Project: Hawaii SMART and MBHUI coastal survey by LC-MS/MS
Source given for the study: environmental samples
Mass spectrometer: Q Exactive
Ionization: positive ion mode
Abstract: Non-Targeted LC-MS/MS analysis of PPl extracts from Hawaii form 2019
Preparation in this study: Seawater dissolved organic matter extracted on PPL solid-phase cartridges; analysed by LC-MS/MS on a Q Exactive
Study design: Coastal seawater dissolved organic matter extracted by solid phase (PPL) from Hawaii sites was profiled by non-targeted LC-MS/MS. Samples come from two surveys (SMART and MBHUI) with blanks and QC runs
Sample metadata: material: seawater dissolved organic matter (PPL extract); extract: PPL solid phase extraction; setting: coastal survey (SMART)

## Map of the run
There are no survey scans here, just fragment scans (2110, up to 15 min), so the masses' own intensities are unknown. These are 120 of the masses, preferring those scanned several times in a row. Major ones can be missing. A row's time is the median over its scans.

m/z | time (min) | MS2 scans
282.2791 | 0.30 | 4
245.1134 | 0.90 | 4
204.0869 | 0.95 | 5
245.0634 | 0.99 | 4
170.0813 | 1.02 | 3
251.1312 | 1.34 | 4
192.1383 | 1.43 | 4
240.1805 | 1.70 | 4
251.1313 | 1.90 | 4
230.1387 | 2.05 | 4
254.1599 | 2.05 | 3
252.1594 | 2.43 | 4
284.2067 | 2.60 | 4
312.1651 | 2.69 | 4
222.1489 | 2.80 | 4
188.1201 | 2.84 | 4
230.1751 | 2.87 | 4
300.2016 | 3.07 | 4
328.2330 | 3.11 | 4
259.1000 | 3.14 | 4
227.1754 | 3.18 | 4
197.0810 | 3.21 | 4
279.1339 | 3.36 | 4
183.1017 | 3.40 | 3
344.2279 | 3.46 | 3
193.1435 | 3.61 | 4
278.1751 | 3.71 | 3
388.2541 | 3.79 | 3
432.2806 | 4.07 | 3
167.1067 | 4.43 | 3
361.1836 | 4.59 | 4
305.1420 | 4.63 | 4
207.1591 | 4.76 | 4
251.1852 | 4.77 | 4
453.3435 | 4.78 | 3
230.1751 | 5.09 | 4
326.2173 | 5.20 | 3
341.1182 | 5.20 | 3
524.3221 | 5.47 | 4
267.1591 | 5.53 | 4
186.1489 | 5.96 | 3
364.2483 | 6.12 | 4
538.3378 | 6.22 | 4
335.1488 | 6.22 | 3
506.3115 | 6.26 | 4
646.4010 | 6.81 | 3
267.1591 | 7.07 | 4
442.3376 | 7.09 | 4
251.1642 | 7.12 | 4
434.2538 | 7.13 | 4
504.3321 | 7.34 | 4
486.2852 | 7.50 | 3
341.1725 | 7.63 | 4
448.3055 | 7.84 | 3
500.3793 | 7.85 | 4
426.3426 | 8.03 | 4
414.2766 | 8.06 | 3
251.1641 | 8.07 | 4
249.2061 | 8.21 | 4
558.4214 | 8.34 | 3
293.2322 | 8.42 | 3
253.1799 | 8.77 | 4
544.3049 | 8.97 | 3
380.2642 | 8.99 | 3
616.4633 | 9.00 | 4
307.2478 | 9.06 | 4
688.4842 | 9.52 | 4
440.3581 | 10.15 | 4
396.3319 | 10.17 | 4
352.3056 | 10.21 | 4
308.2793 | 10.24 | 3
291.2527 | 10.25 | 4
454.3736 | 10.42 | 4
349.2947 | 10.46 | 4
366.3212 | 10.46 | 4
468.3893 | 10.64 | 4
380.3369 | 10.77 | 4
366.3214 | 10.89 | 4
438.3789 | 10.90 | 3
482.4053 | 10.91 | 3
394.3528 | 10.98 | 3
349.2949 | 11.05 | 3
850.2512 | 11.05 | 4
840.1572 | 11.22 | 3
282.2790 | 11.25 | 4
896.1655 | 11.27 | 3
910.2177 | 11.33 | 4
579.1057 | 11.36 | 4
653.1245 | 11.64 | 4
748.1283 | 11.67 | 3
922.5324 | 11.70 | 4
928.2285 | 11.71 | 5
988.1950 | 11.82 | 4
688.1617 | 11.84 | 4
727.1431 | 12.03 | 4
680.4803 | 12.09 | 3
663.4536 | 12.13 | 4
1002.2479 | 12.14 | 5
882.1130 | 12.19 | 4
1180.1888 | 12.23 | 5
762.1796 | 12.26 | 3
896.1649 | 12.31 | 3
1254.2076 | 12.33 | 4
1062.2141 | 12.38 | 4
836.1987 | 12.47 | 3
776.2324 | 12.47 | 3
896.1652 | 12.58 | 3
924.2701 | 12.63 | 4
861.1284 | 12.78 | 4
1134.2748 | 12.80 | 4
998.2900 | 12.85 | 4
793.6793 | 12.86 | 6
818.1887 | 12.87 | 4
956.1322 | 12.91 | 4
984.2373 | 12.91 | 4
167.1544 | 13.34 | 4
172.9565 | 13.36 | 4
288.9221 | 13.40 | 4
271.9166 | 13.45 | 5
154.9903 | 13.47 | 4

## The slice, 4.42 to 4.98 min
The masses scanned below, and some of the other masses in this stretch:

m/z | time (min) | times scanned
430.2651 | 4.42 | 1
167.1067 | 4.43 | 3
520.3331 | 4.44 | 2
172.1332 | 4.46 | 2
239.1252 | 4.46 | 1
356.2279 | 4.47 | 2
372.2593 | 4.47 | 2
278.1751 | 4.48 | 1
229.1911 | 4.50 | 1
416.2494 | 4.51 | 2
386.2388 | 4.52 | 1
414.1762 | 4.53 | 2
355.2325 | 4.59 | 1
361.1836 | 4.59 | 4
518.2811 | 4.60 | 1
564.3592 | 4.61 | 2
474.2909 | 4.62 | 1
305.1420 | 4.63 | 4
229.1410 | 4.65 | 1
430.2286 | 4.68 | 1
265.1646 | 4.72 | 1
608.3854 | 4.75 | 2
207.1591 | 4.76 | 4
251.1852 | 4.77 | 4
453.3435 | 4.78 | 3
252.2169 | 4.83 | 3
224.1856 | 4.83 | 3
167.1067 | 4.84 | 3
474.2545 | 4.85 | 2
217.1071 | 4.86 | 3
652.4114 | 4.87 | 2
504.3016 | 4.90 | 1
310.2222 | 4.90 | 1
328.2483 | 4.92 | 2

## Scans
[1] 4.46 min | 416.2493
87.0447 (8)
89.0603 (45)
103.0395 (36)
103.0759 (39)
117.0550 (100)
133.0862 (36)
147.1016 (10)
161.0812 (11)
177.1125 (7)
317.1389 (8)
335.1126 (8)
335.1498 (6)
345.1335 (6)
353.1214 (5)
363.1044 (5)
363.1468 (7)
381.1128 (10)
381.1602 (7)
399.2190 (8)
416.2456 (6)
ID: [M+NH4]+ of C17H34O10; a weak lead is COC(=O)COCCOCCOCCOCCOCCOCCOCCO or something close to it.
Peak assignments: 87.0447 = C4H7O2+ | 89.0603 = C4H9O2+ | 103.0395 = C4H7O3+ | 103.0759 = C5H11O2+ | 117.0550 = C5H9O3+ | 133.0862 = C6H13O3+ | 147.1016 = C7H15O3+ | 161.0812 = C7H13O4+ | 177.1125 = C8H17O4+ | 416.2456 = C17H38NO10+ (precursor)
Structure candidates for C17H34O10 [M+NH4]+, most likely first: 34% COC(=O)COCCOCCOCCOCCOCCOCCOCCO | 66% none of these

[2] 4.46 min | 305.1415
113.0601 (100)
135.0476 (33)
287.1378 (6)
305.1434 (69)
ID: Ion formula probably C14H25O5S+.
Peak assignments: 113.0601 = C6H9O2+ | 135.0476 = C5H11O2S+ | 305.1434 = C14H25O5S+ (precursor)

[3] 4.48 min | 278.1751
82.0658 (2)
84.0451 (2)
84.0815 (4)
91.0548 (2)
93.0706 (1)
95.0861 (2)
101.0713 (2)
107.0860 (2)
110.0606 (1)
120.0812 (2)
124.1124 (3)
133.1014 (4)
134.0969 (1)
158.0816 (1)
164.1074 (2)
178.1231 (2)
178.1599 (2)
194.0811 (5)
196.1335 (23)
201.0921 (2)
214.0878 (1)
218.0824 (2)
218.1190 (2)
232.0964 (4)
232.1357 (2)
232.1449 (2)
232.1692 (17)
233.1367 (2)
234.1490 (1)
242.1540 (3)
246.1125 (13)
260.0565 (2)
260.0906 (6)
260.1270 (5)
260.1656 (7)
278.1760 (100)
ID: Likely formula C16H23NO3 ([M+H]+, ion C16H24NO3+).
Peak assignments: 82.0658 = C5H8N+ | 84.0451 = C4H6NO+ | 84.0815 = C5H10N+ | 91.0548 = C7H7+ | 93.0706 = C7H9+ | 95.0861 = C7H11+ | 107.0860 = C8H11+ | 110.0606 = C6H8NO+ | 120.0812 = C8H10N+ | 124.1124 = C8H14N+ | 133.1014 = C10H13+ | 134.0969 = C9H12N+ | 158.0816 = C7H12NO3+ | 164.1074 = C10H14NO+ | 178.1231 = C11H16NO+ | 178.1599 = C12H20N+ | 194.0811 = C10H12NO3+ loss of C6H12 | 196.1335 = C11H18NO2+ loss of C5H6O | 201.0921 = C13H13O2+ | 218.1190 = C13H16NO2+ loss of C3H8O | 232.1692 = C15H22NO+ loss of CH2O2 | 234.1490 = C14H20NO2+ loss of C2H4O | 242.1540 = C16H20NO+ loss of 2 H2O | 260.1656 = C16H22NO2+ loss of H2O | 278.1760 = C16H24NO3+ (precursor)

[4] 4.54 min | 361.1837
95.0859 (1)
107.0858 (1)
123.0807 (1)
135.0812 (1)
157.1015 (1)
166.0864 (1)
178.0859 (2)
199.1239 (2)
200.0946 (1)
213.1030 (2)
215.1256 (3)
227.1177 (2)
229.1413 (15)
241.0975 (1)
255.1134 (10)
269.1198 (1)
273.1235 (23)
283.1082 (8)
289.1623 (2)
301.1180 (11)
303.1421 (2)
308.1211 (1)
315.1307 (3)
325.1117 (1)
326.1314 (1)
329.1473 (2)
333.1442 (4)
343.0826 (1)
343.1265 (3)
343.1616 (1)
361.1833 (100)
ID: Ion formula probably C15H30NaO8+. This ion alone may not settle the call.

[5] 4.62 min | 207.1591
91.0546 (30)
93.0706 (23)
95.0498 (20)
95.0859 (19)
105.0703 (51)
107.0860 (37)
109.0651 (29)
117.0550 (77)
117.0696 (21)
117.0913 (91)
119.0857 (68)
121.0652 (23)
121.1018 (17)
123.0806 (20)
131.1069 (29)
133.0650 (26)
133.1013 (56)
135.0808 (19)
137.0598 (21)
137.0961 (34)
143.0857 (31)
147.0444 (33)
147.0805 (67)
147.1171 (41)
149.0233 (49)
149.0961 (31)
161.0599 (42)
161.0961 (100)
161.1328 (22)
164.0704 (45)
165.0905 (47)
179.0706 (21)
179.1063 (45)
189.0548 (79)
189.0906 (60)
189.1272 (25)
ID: Composition C10H23O4+; not identified further. This scan alone may not settle the call.

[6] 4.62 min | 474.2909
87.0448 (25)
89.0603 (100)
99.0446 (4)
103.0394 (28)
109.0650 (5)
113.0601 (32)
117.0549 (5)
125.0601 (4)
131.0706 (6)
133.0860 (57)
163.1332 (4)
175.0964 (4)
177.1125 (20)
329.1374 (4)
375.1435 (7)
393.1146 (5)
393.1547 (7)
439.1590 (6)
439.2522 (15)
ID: Likely formula C20H40O11 ([M+NH4]+, ion C20H44NO11+).
Peak assignments: 87.0448 = C4H7O2+ | 89.0603 = C4H9O2+ | 99.0446 = C5H7O2+ | 103.0394 = C4H7O3+ | 109.0650 = C7H9O+ | 113.0601 = C6H9O2+ | 117.0549 = C5H9O3+ | 125.0601 = C7H9O2+ | 131.0706 = C6H11O3+ | 133.0860 = C6H13O3+ | 163.1332 = C8H19O3+ | 175.0964 = C8H15O4+ | 177.1125 = C8H17O4+

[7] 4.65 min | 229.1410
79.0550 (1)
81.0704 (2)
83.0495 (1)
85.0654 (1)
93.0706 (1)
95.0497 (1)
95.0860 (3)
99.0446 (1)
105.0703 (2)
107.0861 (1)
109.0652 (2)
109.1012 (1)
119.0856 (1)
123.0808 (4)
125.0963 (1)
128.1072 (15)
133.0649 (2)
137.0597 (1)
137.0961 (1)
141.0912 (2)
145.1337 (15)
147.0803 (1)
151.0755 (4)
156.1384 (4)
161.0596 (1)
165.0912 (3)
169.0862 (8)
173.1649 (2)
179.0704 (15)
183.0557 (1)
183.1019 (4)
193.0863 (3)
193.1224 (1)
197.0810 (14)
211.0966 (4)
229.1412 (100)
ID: Composition C10H22NaO4+; not identified further. This ion alone may not settle the call.

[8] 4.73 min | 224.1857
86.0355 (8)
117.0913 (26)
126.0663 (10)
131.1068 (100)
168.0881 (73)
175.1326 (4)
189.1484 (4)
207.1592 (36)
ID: Likely formula C10H22O4 ([M+NH4]+, ion C10H26NO4+). Class: Organooxygen compounds.
Peak assignments: 117.0913 = C6H13O2+ | 131.1068 = C7H15O2+ | 175.1326 = C9H19O3+ | 189.1484 = C10H21O3+ loss of H2O + NH3 | 207.1592 = C10H23O4+ loss of NH3
Structure candidates for C10H22O4 [M+NH4]+, most likely first: 9% 3-[3-(3-methoxypropoxy)propoxy]propan-1-ol, COCCCOCCCOCCCO | 4% COCC(C)OCC(C)OCC(C)O | 87% none of these

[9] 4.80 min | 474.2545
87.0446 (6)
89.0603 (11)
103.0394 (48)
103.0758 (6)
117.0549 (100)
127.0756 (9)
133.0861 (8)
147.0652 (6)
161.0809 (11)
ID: Likely COC(=O)COCCOCCOCCOCCOCCOCCOCCOCC(=O)O (C19H36O12, [M+NH4]+). Class: Carboxylic acids and derivatives.
Peak assignments: 87.0446 = C4H7O2+ | 89.0603 = C4H9O2+ | 103.0394 = C4H7O3+ | 103.0758 = C5H11O2+ | 117.0549 = C5H9O3+ (piece *CCOCC(=O)OC) | 127.0756 = C7H11O2+ | 133.0861 = C6H13O3+ | 147.0652 = C6H11O4+ | 161.0809 = C7H13O4+ (piece *CCOCCOCC(=O)OC)
Structure candidates for C19H36O12 [M+NH4]+, most likely first: 72% COC(=O)COCCOCCOCCOCCOCCOCCOCCOCC(=O)O | 28% none of these

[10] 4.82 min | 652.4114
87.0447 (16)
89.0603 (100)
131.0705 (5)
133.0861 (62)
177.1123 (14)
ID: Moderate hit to HO-PEG14-OH, OCCOCCOCCOCCOCCOCCOCCOCCOCCOCCOCCOCCOCCOCCO; C28H58O15 as [M+NH4]+. The formula is firmer than the structure.
Peak assignments: 87.0447 = C4H7O2+ | 89.0603 = C4H9O2+ | 131.0705 = C6H11O3+ | 133.0861 = C6H13O3+ | 177.1123 = C8H17O4+

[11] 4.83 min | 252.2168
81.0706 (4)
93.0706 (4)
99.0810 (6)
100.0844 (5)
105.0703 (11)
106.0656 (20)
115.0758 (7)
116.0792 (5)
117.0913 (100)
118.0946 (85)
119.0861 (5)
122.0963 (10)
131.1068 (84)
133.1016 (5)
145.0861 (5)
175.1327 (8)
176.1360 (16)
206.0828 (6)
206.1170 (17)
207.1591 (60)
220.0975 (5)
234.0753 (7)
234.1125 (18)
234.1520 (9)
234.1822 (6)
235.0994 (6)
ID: Likely formula C12H26O4 ([M+NH4]+, ion C12H30NO4+). This scan alone may not settle the call.
Peak assignments: 81.0706 = C6H9+ | 93.0706 = C7H9+ | 99.0810 = C6H11O+ | 105.0703 = C8H9+ | 115.0758 = C6H11O2+ | 117.0913 = C6H13O2+ | 119.0861 = C9H11+ | 131.1068 = C7H15O2+ | 133.1016 = C10H13+ | 175.1327 = C9H19O3+ | 207.1591 = C10H23O4+ loss of C2H7N

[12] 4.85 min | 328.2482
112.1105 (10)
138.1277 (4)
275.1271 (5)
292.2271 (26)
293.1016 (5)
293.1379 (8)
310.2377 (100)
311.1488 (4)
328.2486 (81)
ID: Likely formula C18H33NO4 ([M+H]+, ion C18H34NO4+).
Peak assignments: 138.1277 = C9H16N+ | 292.2271 = C18H30NO2+ loss of 2 H2O | 310.2377 = C18H32NO3+ loss of H2O | 328.2486 = C18H34NO4+ (precursor)

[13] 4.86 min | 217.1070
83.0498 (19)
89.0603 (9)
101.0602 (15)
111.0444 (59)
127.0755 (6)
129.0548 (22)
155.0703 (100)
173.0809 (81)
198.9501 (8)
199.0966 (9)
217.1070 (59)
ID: Tentatively Lactone G (AA-DEG), O=C1CCCCC(=O)OCCOCCO1 (C10H16O5, [M+H]+).
Peak assignments: 83.0498 = C5H7O+ | 89.0603 = C4H9O2+ | 101.0602 = C5H9O2+ | 111.0444 = C6H7O2+ | 127.0755 = C7H11O2+ loss of C3H6O3 | 129.0548 = C6H9O3+ loss of C4H8O2 | 155.0703 = C8H11O3+ loss of C2H6O2 | 173.0809 = C8H13O4+ loss of C2H4O | 199.0966 = C10H15O4+ loss of H2O | 217.1070 = C10H17O5+ (precursor)
Structure candidates for C10H16O5 [M+H]+, most likely first: 62% Lactone G (AA-DEG), O=C1CCCCC(=O)OCCOCCO1 | 38% none of these

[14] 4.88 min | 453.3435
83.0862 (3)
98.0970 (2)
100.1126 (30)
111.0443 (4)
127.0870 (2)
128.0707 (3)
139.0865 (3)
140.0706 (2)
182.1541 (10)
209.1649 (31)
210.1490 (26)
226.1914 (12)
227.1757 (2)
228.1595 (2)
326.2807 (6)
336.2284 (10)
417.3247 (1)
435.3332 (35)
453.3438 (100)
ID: Composition C24H45N4O4+; not identified further. Class: Lactams.
Peak assignments: 83.0862 = C6H11+ | 98.0970 = C6H12N+ | 100.1126 = C6H14N+ | 111.0443 = C6H7O2+ | 127.0870 = C6H11N2O+ | 128.0707 = C6H10NO2+ | 139.0865 = C7H11N2O+ | 140.0706 = C7H10NO2+ | 182.1541 = C11H20NO+ | 209.1649 = C12H21N2O+ | 210.1490 = C12H20NO2+ | 226.1914 = C12H24N3O+ | 227.1757 = C12H23N2O2+ | 228.1595 = C12H22NO3+ | 326.2807 = C18H36N3O2+ | 336.2284 = C18H30N3O3+ | 417.3247 = C24H41N4O2+ loss of 2 H2O | 435.3332 = C24H43N4O3+ loss of H2O | 453.3438 = C24H45N4O4+ (precursor)

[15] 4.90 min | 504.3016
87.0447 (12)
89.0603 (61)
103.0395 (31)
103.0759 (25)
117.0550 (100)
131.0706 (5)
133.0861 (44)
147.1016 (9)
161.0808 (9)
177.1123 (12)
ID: Likely COC(=O)COCCOCCOCCOCCOCCOCCOCCOCCOCCO (C21H42O12, [M+NH4]+). Class: Carboxylic acids and derivatives.
Peak assignments: 87.0447 = C4H7O2+ | 89.0603 = C4H9O2+ (piece *CCOCCO) | 103.0395 = C4H7O3+ | 103.0759 = C5H11O2+ | 117.0550 = C5H9O3+ | 131.0706 = C6H11O3+ | 133.0861 = C6H13O3+ (piece *CCOCCOCCO) | 147.1016 = C7H15O3+ | 161.0808 = C7H13O4+ | 177.1123 = C8H17O4+ (piece *CCOCCOCCOCCO)
Structure candidates for C21H42O12 [M+NH4]+, most likely first: 75% COC(=O)COCCOCCOCCOCCOCCOCCOCCOCCOCCO | 25% none of these

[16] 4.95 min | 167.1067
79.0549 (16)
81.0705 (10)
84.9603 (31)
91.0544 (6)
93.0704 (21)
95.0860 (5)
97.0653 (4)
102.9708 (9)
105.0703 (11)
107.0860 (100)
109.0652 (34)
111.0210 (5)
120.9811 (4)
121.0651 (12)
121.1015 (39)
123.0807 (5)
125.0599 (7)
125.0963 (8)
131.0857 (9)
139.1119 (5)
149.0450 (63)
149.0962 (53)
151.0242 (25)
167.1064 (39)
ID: Likely formula C10H14O2 ([M+H]+, ion C10H15O2+).
Peak assignments: 79.0549 = C6H7+ loss of C4H8O2 | 81.0705 = C6H9+ loss of C4H6O2 | 91.0544 = C7H7+ loss of C3H8O2 | 93.0704 = C7H9+ loss of C3H6O2 | 95.0860 = C7H11+ loss of C3H4O2 | 97.0653 = C6H9O+ loss of C4H6O | 105.0703 = C8H9+ loss of C2H6O2 | 107.0860 = C8H11+ loss of C2H4O2 | 109.0652 = C7H9O+ loss of C3H6O | 121.0651 = C8H9O+ loss of C2H6O | 121.1015 = C9H13+ loss of CH2O2 | 123.0807 = C8H11O+ loss of C2H4O | 125.0599 = C7H9O2+ loss of C3H6 | 125.0963 = C8H13O+ loss of C2H2O | 131.0857 = C10H11+ loss of 2 H2O | 139.1119 = C9H15O+ loss of CO | 149.0962 = C10H13O+ loss of H2O | 167.1064 = C10H15O2+ (precursor)

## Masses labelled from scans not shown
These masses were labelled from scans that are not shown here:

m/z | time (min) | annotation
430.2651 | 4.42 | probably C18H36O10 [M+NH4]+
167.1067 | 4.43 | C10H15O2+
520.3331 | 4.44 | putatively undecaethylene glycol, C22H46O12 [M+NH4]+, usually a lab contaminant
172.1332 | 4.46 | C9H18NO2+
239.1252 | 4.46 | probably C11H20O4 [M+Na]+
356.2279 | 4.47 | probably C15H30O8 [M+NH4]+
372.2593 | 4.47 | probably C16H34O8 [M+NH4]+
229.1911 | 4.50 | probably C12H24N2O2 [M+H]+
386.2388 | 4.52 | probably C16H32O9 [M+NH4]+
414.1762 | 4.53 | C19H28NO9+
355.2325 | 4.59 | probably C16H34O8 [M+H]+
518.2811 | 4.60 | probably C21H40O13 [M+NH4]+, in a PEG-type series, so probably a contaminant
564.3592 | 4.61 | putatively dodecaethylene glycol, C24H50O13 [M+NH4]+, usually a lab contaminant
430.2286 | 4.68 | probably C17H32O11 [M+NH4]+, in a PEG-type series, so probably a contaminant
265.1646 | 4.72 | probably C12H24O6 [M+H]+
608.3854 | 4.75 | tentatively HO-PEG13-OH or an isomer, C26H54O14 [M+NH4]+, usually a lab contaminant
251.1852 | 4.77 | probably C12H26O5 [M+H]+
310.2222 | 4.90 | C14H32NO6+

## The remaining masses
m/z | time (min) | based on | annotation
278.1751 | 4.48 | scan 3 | probably C16H23NO3 [M+H]+
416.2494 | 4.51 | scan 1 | tentatively COC(=O)COCCOCCOCCOCCOCCOCCOCCO or an isomer, C17H34O10 [M+NH4]+, usually a lab contaminant
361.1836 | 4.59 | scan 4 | tentatively C15H30NaO8+
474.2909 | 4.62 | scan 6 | probably C20H40O11 [M+NH4]+
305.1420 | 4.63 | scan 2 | tentatively C14H25O5S+
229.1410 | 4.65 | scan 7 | probably C10H22NaO4+
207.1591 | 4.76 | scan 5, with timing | probably [M+H]+ of the molecule that gives 224.1856 (C10H22O4)
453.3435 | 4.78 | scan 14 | C24H45N4O4+
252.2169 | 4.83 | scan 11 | probably C12H26O4 [M+NH4]+
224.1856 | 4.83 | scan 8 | probably C10H22O4 [M+NH4]+
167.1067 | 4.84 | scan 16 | probably C10H14O2 [M+H]+
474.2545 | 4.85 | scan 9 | likely COC(=O)COCCOCCOCCOCCOCCOCCOCCOCC(=O)O, C19H36O12 [M+NH4]+, usually a lab contaminant
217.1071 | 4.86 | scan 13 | tentatively Lactone G (AA-DEG), C10H16O5 [M+H]+, usually a lab contaminant
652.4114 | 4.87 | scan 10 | tentatively HO-PEG14-OH or an isomer, C28H58O15 [M+NH4]+, usually a lab contaminant
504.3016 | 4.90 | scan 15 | likely COC(=O)COCCOCCOCCOCCOCCOCCOCCOCCOCCO, C21H42O12 [M+NH4]+, usually a lab contaminant
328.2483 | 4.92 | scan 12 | probably C18H33NO4 [M+H]+

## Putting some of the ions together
- At 4.83 min, 2 masses probably come from one molecule, C10H22O4: 224.1856 [M+NH4]+ and 207.1591 [M+H]+.